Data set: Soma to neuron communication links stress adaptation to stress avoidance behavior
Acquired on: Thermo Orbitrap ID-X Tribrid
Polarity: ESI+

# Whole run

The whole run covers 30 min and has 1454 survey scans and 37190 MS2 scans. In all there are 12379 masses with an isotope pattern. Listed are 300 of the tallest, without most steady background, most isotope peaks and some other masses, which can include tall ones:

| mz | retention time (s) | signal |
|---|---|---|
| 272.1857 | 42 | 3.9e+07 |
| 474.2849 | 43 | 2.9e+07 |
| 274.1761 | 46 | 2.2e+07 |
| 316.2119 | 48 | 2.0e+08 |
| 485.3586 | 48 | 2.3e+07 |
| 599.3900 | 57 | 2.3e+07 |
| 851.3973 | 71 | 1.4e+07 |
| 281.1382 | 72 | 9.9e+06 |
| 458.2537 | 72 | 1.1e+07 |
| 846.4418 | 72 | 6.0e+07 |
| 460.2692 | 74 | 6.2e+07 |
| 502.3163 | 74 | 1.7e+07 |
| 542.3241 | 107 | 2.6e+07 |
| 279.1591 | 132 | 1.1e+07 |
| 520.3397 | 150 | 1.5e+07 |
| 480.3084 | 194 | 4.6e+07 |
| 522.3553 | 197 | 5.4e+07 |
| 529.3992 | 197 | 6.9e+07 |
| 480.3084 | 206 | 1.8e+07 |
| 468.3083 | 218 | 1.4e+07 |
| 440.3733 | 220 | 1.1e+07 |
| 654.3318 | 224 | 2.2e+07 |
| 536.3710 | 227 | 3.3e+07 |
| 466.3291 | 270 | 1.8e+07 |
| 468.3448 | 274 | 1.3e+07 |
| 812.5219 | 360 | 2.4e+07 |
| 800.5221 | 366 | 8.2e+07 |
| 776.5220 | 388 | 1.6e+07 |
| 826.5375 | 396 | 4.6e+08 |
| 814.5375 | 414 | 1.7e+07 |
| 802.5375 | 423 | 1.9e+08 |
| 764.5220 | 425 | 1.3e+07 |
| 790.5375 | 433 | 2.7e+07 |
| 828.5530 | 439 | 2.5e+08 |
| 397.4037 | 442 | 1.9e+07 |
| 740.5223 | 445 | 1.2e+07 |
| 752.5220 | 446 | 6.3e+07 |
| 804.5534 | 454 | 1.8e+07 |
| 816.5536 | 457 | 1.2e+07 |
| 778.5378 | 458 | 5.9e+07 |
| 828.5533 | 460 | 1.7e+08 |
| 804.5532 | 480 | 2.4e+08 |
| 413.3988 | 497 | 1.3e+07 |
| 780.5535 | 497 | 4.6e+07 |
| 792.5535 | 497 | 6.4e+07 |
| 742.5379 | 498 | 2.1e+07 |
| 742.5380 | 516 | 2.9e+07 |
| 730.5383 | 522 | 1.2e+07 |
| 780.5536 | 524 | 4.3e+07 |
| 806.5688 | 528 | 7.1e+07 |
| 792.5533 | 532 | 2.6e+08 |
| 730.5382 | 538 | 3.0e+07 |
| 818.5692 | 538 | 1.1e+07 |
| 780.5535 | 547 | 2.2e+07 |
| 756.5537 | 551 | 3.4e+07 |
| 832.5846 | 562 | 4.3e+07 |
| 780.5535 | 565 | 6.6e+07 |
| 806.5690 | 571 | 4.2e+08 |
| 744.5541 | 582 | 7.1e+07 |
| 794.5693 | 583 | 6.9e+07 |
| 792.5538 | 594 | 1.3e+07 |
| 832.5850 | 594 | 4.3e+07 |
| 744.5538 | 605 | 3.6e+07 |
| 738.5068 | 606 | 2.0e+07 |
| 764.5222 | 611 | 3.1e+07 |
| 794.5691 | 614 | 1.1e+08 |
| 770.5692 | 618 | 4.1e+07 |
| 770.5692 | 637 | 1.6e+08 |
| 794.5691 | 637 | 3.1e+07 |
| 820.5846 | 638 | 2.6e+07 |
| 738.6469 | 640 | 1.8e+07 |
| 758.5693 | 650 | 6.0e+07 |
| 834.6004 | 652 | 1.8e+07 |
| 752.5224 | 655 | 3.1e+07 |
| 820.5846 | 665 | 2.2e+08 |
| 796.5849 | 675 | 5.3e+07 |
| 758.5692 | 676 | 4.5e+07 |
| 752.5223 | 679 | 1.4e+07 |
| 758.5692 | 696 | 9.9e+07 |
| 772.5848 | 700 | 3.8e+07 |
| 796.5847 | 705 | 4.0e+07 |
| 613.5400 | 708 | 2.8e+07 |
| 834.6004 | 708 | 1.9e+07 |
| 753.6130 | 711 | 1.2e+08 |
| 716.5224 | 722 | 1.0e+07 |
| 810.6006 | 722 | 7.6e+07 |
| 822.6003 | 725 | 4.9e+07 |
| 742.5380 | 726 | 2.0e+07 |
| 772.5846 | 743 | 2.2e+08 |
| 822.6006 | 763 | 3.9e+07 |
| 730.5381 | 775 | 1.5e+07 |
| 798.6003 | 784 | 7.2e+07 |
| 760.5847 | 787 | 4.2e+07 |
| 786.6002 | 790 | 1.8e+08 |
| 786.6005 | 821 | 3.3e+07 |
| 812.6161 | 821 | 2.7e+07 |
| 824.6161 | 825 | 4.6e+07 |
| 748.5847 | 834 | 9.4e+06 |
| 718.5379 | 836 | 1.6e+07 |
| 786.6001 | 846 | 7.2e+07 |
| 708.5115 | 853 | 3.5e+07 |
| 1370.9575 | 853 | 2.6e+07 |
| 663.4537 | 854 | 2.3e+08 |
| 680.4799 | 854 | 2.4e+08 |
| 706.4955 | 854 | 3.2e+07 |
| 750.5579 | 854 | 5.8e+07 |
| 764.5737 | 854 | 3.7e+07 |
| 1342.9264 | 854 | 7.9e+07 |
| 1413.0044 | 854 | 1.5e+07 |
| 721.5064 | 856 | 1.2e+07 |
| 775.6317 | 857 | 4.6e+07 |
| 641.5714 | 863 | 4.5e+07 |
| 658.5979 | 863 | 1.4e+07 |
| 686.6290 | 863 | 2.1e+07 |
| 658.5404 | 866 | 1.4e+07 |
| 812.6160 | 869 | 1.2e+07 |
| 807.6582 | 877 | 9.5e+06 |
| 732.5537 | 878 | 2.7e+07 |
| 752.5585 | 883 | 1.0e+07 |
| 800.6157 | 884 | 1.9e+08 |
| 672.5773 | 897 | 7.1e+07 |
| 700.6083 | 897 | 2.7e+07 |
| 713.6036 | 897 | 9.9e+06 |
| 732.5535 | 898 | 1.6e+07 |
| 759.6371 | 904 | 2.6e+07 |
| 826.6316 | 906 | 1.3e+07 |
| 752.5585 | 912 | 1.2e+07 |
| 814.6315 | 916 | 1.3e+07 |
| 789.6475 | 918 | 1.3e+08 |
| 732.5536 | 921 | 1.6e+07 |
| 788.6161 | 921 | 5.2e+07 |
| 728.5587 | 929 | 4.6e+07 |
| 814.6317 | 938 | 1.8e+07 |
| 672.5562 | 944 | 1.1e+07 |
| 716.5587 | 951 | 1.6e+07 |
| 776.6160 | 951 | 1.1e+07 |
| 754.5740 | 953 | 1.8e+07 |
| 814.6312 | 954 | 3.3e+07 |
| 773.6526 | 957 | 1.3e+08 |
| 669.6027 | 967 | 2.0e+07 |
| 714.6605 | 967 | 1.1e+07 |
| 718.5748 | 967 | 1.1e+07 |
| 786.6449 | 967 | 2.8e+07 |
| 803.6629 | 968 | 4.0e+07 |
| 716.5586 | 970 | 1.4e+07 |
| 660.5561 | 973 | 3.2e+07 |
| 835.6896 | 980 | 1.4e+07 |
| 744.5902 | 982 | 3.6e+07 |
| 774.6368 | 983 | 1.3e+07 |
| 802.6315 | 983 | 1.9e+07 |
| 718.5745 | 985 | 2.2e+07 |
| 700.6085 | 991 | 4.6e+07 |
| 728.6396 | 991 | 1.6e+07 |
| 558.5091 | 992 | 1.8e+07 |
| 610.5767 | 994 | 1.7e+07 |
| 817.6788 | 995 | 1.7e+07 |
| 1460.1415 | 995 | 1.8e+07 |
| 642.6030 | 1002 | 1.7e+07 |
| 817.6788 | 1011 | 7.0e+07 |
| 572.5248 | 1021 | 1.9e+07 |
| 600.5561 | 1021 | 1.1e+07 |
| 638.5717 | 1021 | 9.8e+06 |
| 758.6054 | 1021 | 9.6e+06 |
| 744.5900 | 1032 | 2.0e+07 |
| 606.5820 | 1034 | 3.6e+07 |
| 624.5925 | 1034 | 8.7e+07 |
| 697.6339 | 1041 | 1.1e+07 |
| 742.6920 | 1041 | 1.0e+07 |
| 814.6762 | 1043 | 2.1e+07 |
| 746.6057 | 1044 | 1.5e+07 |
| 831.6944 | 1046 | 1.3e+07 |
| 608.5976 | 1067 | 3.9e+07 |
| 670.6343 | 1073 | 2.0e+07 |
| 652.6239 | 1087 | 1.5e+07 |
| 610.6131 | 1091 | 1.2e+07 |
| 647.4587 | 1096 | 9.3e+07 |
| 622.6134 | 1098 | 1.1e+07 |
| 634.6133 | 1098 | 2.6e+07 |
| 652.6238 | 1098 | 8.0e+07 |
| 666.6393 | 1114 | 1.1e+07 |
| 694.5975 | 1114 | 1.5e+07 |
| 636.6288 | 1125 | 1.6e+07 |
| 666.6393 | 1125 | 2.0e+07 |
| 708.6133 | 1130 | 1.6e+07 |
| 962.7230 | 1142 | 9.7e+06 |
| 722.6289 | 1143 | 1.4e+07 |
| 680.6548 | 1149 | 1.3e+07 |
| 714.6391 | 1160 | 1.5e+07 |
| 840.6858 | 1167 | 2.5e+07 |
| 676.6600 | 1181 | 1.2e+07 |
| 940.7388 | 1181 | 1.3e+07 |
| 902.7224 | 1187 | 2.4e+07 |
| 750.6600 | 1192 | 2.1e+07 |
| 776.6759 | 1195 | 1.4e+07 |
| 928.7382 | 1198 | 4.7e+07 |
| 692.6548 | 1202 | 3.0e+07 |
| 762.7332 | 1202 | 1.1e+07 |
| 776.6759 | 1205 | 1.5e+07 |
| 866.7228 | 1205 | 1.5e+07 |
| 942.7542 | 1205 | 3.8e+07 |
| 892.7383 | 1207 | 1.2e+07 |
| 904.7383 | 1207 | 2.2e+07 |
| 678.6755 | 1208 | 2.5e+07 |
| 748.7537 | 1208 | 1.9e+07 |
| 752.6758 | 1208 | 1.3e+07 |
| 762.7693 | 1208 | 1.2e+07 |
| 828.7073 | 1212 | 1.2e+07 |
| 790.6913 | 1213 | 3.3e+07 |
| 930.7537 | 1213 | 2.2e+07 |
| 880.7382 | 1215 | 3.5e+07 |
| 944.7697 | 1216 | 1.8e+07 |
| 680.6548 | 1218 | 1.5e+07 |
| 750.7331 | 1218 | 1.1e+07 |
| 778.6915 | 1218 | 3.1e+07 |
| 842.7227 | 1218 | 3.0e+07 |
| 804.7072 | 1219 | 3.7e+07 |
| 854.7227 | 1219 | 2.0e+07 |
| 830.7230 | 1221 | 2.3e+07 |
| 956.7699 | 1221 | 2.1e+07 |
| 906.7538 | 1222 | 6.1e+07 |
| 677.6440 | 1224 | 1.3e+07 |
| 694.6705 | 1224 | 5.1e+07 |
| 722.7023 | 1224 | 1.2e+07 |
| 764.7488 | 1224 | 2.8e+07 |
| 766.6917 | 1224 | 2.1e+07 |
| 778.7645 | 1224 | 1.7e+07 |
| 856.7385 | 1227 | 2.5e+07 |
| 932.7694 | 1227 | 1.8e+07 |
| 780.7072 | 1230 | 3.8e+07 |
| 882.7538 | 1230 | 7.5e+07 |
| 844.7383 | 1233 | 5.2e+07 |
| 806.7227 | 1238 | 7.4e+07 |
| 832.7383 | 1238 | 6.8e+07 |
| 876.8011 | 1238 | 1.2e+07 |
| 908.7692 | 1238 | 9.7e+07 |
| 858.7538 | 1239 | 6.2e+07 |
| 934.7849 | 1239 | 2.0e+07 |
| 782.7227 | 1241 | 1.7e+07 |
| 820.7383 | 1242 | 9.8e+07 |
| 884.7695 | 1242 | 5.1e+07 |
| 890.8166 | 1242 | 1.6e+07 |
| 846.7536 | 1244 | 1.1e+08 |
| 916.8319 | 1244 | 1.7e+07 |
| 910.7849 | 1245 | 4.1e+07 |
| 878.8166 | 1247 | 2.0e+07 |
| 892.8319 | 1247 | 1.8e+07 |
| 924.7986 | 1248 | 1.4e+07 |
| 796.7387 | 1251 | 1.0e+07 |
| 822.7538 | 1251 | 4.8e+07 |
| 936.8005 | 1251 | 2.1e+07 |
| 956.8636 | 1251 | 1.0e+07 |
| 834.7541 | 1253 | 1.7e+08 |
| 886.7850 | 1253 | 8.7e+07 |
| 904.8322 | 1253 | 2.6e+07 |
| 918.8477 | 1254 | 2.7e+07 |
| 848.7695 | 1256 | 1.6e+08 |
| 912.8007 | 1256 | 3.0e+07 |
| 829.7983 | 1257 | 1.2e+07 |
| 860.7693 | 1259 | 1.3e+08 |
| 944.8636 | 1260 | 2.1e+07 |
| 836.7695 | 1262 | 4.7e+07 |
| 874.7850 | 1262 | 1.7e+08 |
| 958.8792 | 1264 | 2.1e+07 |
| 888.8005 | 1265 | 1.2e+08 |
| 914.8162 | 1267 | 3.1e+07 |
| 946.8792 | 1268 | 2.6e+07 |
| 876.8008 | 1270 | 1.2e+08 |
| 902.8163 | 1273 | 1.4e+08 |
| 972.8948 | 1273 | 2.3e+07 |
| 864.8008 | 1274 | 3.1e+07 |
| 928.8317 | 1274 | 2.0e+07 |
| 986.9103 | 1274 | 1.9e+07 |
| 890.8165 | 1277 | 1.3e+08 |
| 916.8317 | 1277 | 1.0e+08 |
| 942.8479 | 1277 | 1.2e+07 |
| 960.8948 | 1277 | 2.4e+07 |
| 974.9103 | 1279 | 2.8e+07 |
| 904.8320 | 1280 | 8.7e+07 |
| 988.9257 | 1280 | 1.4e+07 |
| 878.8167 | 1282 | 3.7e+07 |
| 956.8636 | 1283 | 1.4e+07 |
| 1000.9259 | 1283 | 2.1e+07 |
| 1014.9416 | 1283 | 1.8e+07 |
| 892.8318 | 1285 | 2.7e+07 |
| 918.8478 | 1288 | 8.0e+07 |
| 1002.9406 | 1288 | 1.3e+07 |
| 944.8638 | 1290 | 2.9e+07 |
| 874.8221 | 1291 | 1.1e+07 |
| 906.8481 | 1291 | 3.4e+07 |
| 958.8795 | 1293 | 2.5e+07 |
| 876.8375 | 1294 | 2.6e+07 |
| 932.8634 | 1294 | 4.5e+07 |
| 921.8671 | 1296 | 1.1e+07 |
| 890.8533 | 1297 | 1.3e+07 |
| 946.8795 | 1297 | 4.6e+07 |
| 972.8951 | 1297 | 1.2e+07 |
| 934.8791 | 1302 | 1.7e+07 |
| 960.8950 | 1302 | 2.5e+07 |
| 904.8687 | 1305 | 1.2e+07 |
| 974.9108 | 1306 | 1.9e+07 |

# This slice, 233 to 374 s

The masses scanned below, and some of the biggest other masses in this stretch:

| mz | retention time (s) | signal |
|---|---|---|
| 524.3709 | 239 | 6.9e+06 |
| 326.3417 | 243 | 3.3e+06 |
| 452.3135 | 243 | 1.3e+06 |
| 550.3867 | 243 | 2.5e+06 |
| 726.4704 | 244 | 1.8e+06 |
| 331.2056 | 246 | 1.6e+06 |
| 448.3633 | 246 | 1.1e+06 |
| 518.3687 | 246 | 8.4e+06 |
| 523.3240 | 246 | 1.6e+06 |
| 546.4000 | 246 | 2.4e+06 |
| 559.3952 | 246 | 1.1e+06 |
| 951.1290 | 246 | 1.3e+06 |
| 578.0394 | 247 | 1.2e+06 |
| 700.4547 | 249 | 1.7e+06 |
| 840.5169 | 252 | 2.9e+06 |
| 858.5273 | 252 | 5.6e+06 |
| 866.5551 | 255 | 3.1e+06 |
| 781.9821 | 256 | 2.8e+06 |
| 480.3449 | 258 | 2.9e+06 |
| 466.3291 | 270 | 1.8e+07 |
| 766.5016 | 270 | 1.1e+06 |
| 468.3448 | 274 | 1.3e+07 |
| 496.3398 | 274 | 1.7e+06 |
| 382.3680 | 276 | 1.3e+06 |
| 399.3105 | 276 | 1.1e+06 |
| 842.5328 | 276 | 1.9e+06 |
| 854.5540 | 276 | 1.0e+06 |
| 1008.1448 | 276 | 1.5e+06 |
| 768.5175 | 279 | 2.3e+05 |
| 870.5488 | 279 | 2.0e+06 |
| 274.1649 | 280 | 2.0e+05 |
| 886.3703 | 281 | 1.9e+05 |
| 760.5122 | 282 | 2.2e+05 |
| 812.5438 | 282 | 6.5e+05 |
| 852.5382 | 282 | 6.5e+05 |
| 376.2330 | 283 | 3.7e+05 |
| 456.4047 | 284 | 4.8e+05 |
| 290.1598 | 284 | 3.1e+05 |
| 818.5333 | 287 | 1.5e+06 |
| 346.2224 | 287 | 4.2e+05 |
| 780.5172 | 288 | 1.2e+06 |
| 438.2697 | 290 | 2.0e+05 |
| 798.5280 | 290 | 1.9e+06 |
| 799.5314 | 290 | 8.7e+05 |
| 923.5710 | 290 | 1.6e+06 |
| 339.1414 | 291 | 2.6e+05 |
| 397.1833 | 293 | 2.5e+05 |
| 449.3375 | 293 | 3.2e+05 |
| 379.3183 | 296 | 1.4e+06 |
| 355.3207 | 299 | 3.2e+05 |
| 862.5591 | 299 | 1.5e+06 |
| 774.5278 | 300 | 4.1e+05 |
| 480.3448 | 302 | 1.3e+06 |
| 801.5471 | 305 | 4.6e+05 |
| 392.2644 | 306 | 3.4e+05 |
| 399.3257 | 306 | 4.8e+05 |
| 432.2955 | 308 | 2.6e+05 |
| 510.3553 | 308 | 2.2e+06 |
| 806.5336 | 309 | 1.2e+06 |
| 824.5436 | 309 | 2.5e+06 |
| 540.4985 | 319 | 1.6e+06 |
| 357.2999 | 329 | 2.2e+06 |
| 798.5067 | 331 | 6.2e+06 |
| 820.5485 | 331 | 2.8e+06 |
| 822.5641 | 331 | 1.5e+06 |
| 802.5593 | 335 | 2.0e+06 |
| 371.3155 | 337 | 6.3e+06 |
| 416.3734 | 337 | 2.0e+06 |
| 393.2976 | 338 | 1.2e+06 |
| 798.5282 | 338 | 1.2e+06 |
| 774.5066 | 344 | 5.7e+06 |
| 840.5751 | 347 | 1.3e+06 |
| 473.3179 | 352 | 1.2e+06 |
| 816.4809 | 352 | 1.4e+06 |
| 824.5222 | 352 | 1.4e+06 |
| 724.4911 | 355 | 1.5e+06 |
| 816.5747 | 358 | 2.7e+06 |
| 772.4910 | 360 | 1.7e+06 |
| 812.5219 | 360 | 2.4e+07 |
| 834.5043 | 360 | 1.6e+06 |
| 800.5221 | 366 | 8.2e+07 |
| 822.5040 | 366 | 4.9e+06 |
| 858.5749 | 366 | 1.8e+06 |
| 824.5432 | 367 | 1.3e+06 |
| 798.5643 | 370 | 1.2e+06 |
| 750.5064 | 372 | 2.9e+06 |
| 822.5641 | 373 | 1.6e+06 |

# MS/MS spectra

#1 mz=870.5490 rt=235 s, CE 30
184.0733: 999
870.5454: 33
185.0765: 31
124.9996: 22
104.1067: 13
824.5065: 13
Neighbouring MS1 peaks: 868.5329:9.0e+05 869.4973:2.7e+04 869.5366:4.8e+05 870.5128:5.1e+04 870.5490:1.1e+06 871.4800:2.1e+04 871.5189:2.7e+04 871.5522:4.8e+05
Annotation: Best ion formula, uncertain: C46H81NO12P+.
Structure candidates for C46H81NO12P [M+H]+, most likely first:
CCCCCC(O)C=CC1C(=O)CC(O)C1CCCCCCC(=O)OCC(COP(=O)(O)OCC[N+](C)(C)C)OC(=O)CCCCCCCCc1oc(CCC)c(C)c1C, p=6%
CCCCCC(O)C=CC1C(=O)CC(O)C1CCCCCCC(=O)OC(COC(=O)CCCCCCCCc1oc(CCC)c(C)c1C)COP(=O)(O)OCC[N+](C)(C)C, p=6%
other, p=88%
Assigned peaks:
m/z 184.0733 C5H15NO4P+
m/z 870.5454 precursor

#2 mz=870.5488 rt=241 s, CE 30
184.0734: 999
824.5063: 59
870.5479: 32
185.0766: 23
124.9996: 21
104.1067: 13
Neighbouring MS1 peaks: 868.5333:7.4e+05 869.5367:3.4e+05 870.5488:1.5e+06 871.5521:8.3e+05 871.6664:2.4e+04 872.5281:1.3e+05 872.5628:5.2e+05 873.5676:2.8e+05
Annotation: Best ion formula, uncertain: C46H81NO12P+.
Structure candidates for C46H81NO12P [M+H]+, most likely first:
CCCCCC(O)C=CC1C(=O)CC(O)C1CCCCCCC(=O)OCC(COP(=O)(O)OCC[N+](C)(C)C)OC(=O)CCCCCCCCc1oc(CCC)c(C)c1C, p=6%
CCCCCC(O)C=CC1C(=O)CC(O)C1CCCCCCC(=O)OC(COC(=O)CCCCCCCCc1oc(CCC)c(C)c1C)COP(=O)(O)OCC[N+](C)(C)C, p=6%
other, p=88%
Assigned peaks:
m/z 184.0734 C5H15NO4P+
m/z 824.5063 C44H75NO11P+ loss of C2H6O
m/z 870.5479 precursor

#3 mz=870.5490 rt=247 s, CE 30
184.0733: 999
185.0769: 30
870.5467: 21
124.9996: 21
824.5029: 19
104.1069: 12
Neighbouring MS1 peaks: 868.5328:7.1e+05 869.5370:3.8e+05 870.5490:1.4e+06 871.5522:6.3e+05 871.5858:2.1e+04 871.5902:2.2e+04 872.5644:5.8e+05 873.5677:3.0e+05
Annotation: Best ion formula, uncertain: C46H81NO12P+.
Structure candidates for C46H81NO12P [M+H]+, most likely first:
CCCCCC(O)C=CC1C(=O)CC(O)C1CCCCCCC(=O)OCC(COP(=O)(O)OCC[N+](C)(C)C)OC(=O)CCCCCCCCc1oc(CCC)c(C)c1C, p=6%
CCCCCC(O)C=CC1C(=O)CC(O)C1CCCCCCC(=O)OC(COC(=O)CCCCCCCCc1oc(CCC)c(C)c1C)COP(=O)(O)OCC[N+](C)(C)C, p=6%
other, p=88%
Assigned peaks:
m/z 184.0733 C5H15NO4P+
m/z 870.5467 precursor

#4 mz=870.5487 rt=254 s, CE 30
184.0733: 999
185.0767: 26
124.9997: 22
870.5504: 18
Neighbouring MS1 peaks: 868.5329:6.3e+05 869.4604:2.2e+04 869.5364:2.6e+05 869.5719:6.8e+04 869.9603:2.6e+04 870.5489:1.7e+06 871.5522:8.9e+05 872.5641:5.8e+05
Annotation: Best ion formula, uncertain: C46H81NO12P+.
Structure candidates for C46H81NO12P [M+H]+, most likely first:
CCCCCC(O)C=CC1C(=O)CC(O)C1CCCCCCC(=O)OCC(COP(=O)(O)OCC[N+](C)(C)C)OC(=O)CCCCCCCCc1oc(CCC)c(C)c1C, p=6%
CCCCCC(O)C=CC1C(=O)CC(O)C1CCCCCCC(=O)OC(COC(=O)CCCCCCCCc1oc(CCC)c(C)c1C)COP(=O)(O)OCC[N+](C)(C)C, p=6%
other, p=88%
Assigned peaks:
m/z 184.0733 C5H15NO4P+
m/z 870.5504 precursor

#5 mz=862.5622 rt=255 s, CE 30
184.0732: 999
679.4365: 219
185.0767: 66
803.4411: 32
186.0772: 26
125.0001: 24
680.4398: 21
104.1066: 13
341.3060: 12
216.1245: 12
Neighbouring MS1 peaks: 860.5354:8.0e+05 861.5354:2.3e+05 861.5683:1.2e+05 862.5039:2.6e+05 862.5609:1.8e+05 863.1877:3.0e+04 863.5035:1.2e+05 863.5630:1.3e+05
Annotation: Best ion formula, uncertain: C48H81NO10P+. Class: Glycerophospholipids. The spectrum may be mixed.
Structure candidates for C48H80NO10P [M+H]+, most likely first:
CCCCCC=CCC=CCC=CC=CC(=O)CCCC(=O)OC(COC(=O)CCCCCCCCc1oc(CCCCC)c(C)c1C)COP(=O)([O-])OCC[N+](C)(C)C, p=4%
CCCCCC=CCC=CCC=CC=CC(=O)CCCC(=O)OC(COC(=O)CCCCCCCCCCc1oc(CCC)c(C)c1C)COP(=O)([O-])OCC[N+](C)(C)C, p=4%
CCC=CC(O)CC=CC=CCC=CCC=CCCCC(=O)OC(COC(=O)CCCCCCCCc1oc(CCCCC)c(C)c1C)COP(=O)([O-])OCC[N+](C)(C)C, p=3%
CCCCCC=CCC=CCC=CC=CC(=O)CCCC(=O)OCC(COP(=O)([O-])OCC[N+](C)(C)C)OC(=O)CCCCCCCCc1oc(CCCCC)c(C)c1C, p=3%
other, p=86%
Assigned peaks:
m/z 184.0732 C5H15NO4P+

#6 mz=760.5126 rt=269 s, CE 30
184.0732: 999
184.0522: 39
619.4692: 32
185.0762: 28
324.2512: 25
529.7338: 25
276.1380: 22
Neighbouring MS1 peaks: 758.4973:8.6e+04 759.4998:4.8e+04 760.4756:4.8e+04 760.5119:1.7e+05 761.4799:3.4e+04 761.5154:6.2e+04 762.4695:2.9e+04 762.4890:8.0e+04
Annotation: [M+H]+ of PS 34:2, C40H74NO10P.
Assigned peaks:
m/z 184.0732 C5H15NO4P+

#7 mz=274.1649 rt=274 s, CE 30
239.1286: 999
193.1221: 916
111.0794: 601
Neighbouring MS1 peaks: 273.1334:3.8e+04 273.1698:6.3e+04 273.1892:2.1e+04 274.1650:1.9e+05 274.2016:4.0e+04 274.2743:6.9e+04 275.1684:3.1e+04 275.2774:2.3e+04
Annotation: Composition C13H24NO5+; not identified further. A better scan would help confirm this.
Structure candidates for C13H20O5 [M+NH4]+, most likely first:
Hexylaconitic acid A, CCCCCCC(C(=O)O)=C(CC(=O)O)C(C)=O, p=7%
other, p=93%
Assigned peaks:
m/z 111.0794 C7H11O+
m/z 193.1221 C12H17O2+

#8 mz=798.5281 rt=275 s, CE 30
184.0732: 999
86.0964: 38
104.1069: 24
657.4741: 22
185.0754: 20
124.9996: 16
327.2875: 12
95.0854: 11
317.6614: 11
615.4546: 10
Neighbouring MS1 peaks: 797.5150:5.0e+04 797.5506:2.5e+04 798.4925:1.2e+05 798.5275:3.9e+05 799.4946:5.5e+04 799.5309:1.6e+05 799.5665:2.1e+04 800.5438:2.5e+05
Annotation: Ion C43H77NO10P+, likely [M+H]+ of C43H76NO10P; structure open. Class: Glycerophospholipids.
Structure candidates for C43H76NO10P [M+H]+, most likely first:
CCCCCCCCCCCCCCC(=O)OCC(COP(=O)([O-])OCC[N+](C)(C)C)OC(=O)CCCC=CCC1C=CC(=O)C1C=CC(O)CCCCC, p=15%
CCCCCCCCCCCCCCC(=O)OC(COC(=O)CCCC=CCC1C=CC(=O)C1C=CC(O)CCCCC)COP(=O)([O-])OCC[N+](C)(C)C, p=7%
other, p=78%
Assigned peaks:
m/z 184.0732 C5H15NO4P+

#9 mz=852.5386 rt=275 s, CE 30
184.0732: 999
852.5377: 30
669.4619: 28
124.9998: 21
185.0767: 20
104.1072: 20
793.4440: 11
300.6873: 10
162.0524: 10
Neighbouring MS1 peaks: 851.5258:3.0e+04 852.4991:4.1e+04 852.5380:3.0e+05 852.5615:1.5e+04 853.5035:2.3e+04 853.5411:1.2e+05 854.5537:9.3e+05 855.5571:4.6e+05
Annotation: Best ion formula, uncertain: C46H79NO11P+. Class: Glycerophospholipids.
Assigned peaks:
m/z 184.0732 C5H15NO4P+
m/z 852.5377 precursor

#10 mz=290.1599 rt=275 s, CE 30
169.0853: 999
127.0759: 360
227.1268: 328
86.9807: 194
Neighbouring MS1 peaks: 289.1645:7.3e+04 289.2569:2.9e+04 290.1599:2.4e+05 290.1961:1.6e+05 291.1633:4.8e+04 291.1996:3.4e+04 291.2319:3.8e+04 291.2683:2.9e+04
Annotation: Best ion formula, uncertain: C13H24NO6+.
Assigned peaks:
m/z 127.0759 C7H11O2+
m/z 169.0853 C9H13O3+
m/z 227.1268 C12H19O4+ loss of CH5NO2

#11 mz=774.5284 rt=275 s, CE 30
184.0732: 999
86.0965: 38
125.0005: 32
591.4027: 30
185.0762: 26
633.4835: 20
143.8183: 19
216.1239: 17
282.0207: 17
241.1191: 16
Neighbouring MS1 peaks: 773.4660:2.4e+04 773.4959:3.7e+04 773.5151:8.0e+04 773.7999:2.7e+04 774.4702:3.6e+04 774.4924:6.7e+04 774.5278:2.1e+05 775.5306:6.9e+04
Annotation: A weak lead: PS 35:2, C41H76NO10P, [M+H]+. A better scan would help confirm this.
Assigned peaks:
m/z 184.0732 C5H15NO4P+

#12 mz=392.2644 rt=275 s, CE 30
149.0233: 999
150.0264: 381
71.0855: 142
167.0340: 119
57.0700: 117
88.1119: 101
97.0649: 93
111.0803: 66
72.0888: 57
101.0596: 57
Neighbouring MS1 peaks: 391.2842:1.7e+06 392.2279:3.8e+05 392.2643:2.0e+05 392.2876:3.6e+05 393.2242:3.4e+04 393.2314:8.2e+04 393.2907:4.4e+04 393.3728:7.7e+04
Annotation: Best ion formula, uncertain: C19H38NO7+. This ion alone may not settle the call. The spectrum may be mixed.
Assigned peaks:
m/z 57.0700 C4H9+
m/z 71.0855 C5H11+
m/z 88.1119 C5H14N+
m/z 97.0649 C6H9O+
m/z 101.0596 C5H9O2+
m/z 111.0803 C7H11O+
m/z 149.0233 C8H5O3+
m/z 167.0340 C8H7O4+

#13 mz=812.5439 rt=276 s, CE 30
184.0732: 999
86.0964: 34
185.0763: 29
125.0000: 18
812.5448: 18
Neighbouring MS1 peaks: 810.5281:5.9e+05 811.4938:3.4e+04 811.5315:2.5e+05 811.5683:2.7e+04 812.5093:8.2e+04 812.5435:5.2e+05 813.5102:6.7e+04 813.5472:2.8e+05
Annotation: Best ion formula, uncertain: C44H79NO10P+. Class: Glycerophospholipids.
Assigned peaks:
m/z 184.0732 C5H15NO4P+
m/z 812.5448 precursor

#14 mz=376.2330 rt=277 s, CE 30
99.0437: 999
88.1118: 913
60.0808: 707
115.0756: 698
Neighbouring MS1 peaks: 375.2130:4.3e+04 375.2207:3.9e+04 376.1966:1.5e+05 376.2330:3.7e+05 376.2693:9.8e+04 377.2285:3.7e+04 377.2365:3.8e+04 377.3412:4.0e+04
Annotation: Best ion formula, uncertain: C18H34NO7+. A better scan would help confirm this.
Assigned peaks:
m/z 60.0808 C3H10N+
m/z 88.1118 C5H14N+
m/z 99.0437 C5H7O2+
m/z 115.0756 C6H11O2+

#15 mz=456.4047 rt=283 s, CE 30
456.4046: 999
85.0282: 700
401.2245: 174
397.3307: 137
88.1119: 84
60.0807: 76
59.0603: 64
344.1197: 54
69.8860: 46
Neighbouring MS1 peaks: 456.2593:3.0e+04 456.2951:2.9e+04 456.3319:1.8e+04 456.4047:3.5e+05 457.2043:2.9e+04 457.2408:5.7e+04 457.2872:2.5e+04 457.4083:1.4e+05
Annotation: acylcarnitine; CAR 20:0; C27H53NO4; [M+H]+. The spectrum gives chain length, not branching or attachment site.
Assigned peaks:
m/z 60.0807 C3H10N+
m/z 85.0282 C4H5O2+
m/z 88.1119 C5H14N+
m/z 397.3307 C24H45O4+ loss of C3H9N
m/z 456.4046 precursor

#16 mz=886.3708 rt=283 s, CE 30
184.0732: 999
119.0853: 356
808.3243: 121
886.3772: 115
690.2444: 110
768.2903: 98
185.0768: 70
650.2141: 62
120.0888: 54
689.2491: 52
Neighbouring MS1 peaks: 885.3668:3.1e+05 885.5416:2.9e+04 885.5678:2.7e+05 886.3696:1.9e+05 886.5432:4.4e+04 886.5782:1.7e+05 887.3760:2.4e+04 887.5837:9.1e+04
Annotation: Fragments with one fitting formula: 119.0853 C9H11+. The spectrum may be mixed.

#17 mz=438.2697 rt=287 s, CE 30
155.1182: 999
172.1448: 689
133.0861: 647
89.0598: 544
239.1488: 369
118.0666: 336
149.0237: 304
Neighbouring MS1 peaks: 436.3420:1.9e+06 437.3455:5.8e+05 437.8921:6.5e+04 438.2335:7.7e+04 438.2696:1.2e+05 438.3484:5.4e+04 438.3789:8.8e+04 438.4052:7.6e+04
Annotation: Best ion formula, uncertain: C20H40NO9+. This ion alone may not settle the call. The spectrum may be mixed.
Assigned peaks:
m/z 89.0598 C4H9O2+
m/z 133.0861 C6H13O3+
m/z 149.0237 C8H5O3+
m/z 239.1488 C10H23O6+

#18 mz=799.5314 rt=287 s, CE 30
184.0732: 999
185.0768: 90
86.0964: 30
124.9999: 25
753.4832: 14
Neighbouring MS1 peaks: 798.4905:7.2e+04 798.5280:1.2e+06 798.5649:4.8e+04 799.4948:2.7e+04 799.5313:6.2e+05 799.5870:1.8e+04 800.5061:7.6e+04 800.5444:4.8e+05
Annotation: Best ion formula, uncertain: C43H77NO10P+. Class: Glycerophospholipids. The selected precursor is its M+1 isotope peak.

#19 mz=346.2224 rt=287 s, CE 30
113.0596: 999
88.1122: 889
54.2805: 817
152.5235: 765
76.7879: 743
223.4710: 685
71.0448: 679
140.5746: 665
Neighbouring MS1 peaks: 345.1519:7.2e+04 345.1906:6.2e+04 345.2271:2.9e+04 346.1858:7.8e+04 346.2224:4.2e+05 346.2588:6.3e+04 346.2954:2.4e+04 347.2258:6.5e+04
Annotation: Composition C17H32NO6+; not identified further. Much of the strong signal is not assigned to this ion.

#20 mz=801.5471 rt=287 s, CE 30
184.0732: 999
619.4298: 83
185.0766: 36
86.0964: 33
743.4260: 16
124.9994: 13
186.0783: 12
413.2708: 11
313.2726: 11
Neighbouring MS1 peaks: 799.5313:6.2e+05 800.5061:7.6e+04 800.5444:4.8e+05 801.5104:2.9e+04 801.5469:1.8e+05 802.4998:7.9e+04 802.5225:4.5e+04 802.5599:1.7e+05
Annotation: Best ion formula, uncertain: C43H79NO10P+.

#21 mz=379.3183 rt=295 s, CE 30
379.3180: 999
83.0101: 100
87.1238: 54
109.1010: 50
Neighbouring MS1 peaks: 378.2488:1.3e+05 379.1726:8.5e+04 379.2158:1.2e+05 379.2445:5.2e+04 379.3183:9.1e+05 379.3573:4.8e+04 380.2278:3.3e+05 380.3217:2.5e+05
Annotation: Ion C22H44NaO3+, likely [M+Na]+ of C22H44O3; structure open. This ion alone may not settle the call.
Assigned peaks:
m/z 83.0101 C2H4NaO2+
m/z 109.1010 C8H13+
m/z 379.3180 precursor

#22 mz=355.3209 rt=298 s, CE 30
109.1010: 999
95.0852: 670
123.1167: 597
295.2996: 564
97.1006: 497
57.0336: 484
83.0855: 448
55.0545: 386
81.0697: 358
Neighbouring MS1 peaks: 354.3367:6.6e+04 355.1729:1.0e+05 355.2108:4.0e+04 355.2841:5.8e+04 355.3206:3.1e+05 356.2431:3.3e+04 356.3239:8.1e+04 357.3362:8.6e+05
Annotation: Composition C22H43O3+; not identified further.
Assigned peaks:
m/z 55.0545 C4H7+
m/z 57.0336 C3H5O+
m/z 81.0697 C6H9+
m/z 83.0855 C6H11+
m/z 95.0852 C7H11+
m/z 97.1006 C7H13+
m/z 109.1010 C8H13+
m/z 123.1167 C9H15+
m/z 295.2996 C20H39O+ loss of C2H4O2

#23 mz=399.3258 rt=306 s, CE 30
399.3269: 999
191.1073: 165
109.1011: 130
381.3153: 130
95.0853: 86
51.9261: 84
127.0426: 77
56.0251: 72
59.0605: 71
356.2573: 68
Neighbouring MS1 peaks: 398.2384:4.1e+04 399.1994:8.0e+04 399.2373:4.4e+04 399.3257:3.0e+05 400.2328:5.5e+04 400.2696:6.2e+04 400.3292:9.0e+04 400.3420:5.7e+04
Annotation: Composition C27H43O2+; not identified further. Class: Steroids and steroid derivatives.
Assigned peaks:
m/z 95.0853 C7H11+
m/z 109.1011 C8H13+
m/z 191.1073 C12H15O2+
m/z 381.3153 C27H41O+ loss of H2O
m/z 399.3269 precursor

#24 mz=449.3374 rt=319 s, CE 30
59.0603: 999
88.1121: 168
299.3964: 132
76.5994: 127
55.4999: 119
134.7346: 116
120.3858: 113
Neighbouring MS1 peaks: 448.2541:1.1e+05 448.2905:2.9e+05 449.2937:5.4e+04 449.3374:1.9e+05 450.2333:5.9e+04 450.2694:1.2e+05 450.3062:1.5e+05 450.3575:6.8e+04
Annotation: Best ion formula, uncertain: C26H45N2O4+. A better scan would help confirm this.
Assigned peaks:
m/z 59.0603 C2H7N2+
m/z 88.1121 C5H14N+

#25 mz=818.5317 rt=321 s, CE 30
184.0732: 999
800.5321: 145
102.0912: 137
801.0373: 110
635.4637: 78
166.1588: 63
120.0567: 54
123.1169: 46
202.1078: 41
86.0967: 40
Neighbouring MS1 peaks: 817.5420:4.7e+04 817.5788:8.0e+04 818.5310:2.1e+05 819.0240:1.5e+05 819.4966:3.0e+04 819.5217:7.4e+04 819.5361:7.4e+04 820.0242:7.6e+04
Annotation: Likely the lipid PC 38:8;O (C46H76NO9P, [M+H]+). A better scan would help confirm this.
Assigned peaks:
m/z 102.0912 C5H12NO+
m/z 123.1169 C9H15+
m/z 166.1588 C11H20N+
m/z 184.0732 C5H15NO4P+
m/z 202.1078 C9H16NO4+
m/z 635.4637 C34H68O8P+

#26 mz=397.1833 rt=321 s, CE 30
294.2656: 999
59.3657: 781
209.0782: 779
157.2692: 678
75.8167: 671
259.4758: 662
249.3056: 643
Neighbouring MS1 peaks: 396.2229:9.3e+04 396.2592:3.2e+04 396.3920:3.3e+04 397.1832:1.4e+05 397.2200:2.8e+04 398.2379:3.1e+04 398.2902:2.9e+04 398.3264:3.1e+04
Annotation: Composition C18H30NaO8+; not identified further. A better scan would help confirm this. Much of the strong signal is not assigned to this ion.

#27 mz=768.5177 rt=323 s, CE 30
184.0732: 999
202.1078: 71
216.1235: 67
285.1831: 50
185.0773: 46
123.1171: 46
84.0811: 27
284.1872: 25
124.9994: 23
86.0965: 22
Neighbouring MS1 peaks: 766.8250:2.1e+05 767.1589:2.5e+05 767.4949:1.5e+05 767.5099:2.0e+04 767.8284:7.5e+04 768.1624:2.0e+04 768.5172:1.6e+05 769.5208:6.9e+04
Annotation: Likely the lipid PC 34:5;O (C42H74NO9P, [M+H]+).
Assigned peaks:
m/z 123.1171 C9H15+
m/z 184.0732 C5H15NO4P+
m/z 202.1078 C9H16NO4+
m/z 216.1235 C10H18NO4+

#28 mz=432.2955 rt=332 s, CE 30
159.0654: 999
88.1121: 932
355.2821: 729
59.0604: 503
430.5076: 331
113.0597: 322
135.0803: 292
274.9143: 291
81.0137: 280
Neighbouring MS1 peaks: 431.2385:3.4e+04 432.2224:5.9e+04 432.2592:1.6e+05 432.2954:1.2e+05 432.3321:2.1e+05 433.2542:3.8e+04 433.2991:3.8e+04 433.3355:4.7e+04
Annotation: Best ion formula, uncertain: C22H42NO7+. A better scan would help confirm this. The spectrum may be mixed.
Assigned peaks:
m/z 88.1121 C5H14N+
m/z 113.0597 C6H9O2+
m/z 135.0803 C9H11O+
m/z 159.0654 C7H11O4+

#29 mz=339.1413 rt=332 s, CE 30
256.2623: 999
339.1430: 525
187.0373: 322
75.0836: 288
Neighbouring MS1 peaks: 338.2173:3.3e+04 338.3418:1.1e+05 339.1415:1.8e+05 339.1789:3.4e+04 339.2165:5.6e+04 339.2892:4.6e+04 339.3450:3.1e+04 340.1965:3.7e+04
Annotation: Composition C15H24NaO7+; not identified further. This ion alone may not settle the call. The spectrum may be mixed.

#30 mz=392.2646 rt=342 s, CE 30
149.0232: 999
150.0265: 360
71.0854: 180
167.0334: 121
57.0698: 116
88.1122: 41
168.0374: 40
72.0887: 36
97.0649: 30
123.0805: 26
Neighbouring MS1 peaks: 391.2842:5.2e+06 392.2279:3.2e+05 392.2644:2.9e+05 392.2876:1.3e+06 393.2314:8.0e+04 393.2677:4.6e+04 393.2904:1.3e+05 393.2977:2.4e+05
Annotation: Best ion formula, uncertain: C19H38NO7+. This ion alone may not settle the call. The spectrum may be mixed.
Assigned peaks:
m/z 57.0698 C4H9+
m/z 71.0854 C5H11+
m/z 88.1122 C5H14N+
m/z 149.0232 C8H5O3+
m/z 167.0334 C8H7O4+

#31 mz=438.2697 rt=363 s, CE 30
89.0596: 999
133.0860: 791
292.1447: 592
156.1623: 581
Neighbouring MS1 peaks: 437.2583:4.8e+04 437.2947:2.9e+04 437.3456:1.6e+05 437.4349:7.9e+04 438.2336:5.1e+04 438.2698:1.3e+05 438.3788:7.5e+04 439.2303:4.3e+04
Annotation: Best ion formula, uncertain: C20H40NO9+. A better scan would help confirm this. The spectrum may be mixed.
Assigned peaks:
m/z 89.0596 C4H9O2+
m/z 133.0860 C6H13O3+

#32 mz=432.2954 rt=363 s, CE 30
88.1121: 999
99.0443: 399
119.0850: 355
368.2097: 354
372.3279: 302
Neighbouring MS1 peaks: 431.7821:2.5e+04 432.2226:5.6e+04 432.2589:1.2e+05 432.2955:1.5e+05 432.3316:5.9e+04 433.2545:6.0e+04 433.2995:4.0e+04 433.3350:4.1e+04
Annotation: Best ion formula, uncertain: C22H42NO7+. A better scan would help confirm this. The spectrum may be mixed.
Assigned peaks:
m/z 88.1121 C5H14N+
m/z 99.0443 C5H7O2+
m/z 119.0850 C9H11+

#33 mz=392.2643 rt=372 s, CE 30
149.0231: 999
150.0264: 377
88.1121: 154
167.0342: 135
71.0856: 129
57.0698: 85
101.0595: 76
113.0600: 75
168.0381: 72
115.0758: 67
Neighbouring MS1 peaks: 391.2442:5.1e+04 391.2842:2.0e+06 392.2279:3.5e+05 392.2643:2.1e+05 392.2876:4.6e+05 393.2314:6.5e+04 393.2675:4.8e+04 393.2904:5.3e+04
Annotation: Fragments with one fitting formula: 101.0595 C5H9O2+, 88.1121 C5H14N+, 71.0856 C5H11+, 57.0698 C4H9+. The spectrum may be mixed.

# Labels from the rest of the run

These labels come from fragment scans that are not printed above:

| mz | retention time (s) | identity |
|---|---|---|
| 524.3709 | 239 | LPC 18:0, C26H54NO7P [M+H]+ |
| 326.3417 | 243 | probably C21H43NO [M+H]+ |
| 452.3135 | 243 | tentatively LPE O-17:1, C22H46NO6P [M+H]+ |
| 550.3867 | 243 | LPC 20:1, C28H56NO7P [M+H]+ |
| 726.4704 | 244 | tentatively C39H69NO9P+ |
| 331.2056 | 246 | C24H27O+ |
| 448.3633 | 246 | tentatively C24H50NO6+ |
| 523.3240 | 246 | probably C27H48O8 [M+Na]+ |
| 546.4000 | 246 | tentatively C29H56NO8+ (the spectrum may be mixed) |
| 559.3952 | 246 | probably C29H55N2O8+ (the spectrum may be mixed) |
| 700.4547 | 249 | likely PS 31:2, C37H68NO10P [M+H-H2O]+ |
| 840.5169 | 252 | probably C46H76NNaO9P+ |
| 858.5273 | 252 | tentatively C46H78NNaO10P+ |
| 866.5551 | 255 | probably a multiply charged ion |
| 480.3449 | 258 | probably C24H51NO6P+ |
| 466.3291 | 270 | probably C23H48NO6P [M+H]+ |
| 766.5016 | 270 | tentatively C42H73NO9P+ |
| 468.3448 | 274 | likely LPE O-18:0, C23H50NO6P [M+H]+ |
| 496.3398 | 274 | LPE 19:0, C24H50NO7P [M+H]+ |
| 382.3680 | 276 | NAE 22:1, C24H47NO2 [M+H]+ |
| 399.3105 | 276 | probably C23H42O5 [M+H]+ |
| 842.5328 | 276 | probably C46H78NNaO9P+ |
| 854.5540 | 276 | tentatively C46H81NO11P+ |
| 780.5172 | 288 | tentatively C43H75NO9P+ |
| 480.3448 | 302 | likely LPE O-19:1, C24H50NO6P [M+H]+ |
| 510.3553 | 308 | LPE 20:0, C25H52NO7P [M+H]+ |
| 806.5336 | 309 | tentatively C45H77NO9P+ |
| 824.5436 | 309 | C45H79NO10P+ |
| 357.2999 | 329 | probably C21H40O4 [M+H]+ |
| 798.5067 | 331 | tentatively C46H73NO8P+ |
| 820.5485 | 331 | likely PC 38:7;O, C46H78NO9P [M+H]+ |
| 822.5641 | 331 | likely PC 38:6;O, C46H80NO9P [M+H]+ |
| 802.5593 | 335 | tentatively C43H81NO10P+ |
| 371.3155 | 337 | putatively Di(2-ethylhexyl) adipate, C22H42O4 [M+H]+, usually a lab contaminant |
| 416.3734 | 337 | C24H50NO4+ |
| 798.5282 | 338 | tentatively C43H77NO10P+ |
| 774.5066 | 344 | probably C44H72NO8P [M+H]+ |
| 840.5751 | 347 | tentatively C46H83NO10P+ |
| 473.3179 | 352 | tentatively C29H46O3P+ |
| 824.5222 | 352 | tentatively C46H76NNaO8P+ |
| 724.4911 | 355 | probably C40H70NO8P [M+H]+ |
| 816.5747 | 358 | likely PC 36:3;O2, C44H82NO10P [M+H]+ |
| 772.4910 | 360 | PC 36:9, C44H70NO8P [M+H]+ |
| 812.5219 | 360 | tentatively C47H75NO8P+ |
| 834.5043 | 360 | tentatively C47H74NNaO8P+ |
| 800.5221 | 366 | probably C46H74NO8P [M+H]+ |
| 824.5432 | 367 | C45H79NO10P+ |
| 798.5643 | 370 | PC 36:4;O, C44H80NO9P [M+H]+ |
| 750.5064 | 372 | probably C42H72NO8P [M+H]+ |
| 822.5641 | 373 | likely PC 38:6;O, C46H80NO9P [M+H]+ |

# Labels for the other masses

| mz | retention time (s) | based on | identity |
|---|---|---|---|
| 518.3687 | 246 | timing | probably [M+NH4]+ of the molecule that gives 523.3240 (C27H48O8) |
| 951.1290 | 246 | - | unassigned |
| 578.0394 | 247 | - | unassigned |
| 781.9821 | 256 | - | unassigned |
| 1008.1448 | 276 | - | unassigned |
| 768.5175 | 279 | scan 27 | likely PC 34:5;O, C42H74NO9P [M+H]+ |
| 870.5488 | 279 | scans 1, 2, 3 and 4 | tentatively C46H81NO12P+ |
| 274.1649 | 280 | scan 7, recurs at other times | probably C13H24NO5+ (perhaps background, or a peak's tail) |
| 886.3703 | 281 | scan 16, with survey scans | probably an isotope peak of 885.3670 |
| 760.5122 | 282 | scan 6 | PS 34:2, C40H74NO10P [M+H]+ |
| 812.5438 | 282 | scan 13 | tentatively C44H79NO10P+ |
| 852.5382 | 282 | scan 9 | tentatively C46H79NO11P+ |
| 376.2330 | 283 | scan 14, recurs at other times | tentatively C18H34NO7+ (perhaps background, or a peak's tail) |
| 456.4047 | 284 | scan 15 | CAR 20:0, C27H53NO4 [M+H]+ |
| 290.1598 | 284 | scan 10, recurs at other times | tentatively C13H24NO6+ (perhaps background, or a peak's tail) |
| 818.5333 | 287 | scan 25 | likely PC 38:8;O, C46H76NO9P [M+H]+ |
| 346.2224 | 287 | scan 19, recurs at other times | probably C17H32NO6+ (the spectrum may be mixed) (perhaps background, or a peak's tail) |
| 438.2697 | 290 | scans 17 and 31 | tentatively C20H40NO9+ (the spectrum may be mixed) |
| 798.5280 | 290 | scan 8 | probably C43H76NO10P [M+H]+ |
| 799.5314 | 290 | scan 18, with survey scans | probably an isotope peak of 798.5280 |
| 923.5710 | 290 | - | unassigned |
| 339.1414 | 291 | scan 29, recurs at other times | probably C15H24NaO7+ (the spectrum may be mixed) (perhaps background, or a peak's tail) |
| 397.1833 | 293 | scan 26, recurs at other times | probably C18H30NaO8+ (the spectrum may be mixed) (perhaps background, or a peak's tail) |
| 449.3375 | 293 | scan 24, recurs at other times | tentatively C26H45N2O4+ (perhaps background, or a peak's tail) |
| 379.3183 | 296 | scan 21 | probably C22H44O3 [M+Na]+ |
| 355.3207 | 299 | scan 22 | C22H43O3+ |
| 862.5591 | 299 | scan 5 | tentatively C48H81NO10P+ (the spectrum may be mixed) |
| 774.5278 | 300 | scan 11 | tentatively PS 35:2, C41H76NO10P [M+H]+ |
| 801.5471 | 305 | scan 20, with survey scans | probably an isotope peak of 800.5439 |
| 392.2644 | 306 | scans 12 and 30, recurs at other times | tentatively C19H38NO7+ (the spectrum may be mixed) (perhaps background, or a peak's tail) |
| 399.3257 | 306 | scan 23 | C27H43O2+ |
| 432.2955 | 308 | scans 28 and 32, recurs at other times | tentatively C22H42NO7+ (the spectrum may be mixed) (perhaps background, or a peak's tail) |
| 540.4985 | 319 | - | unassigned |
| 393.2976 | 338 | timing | probably [M+Na]+ of the molecule that gives 371.3155 (putatively Di(2-ethylhexyl) adipate), usually a lab contaminant |
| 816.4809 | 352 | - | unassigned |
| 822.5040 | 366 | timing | probably [M+Na]+ of the molecule that gives 800.5221 (C46H74NO8P) |
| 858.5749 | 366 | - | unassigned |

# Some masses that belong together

- At 246 s, 2 masses probably come from one molecule, C27H48O8: 523.3240 [M+Na]+ and 518.3687 [M+NH4]+.
- At 337 s, 2 masses probably come from one molecule, putatively Di(2-ethylhexyl) adipate (C22H42O4), usually a lab contaminant: 371.3155 [M+H]+ and 393.2976 [M+Na]+.
- At 366 s, 2 masses probably come from one molecule, C46H74NO8P: 800.5221 [M+H]+ and 822.5040 [M+Na]+.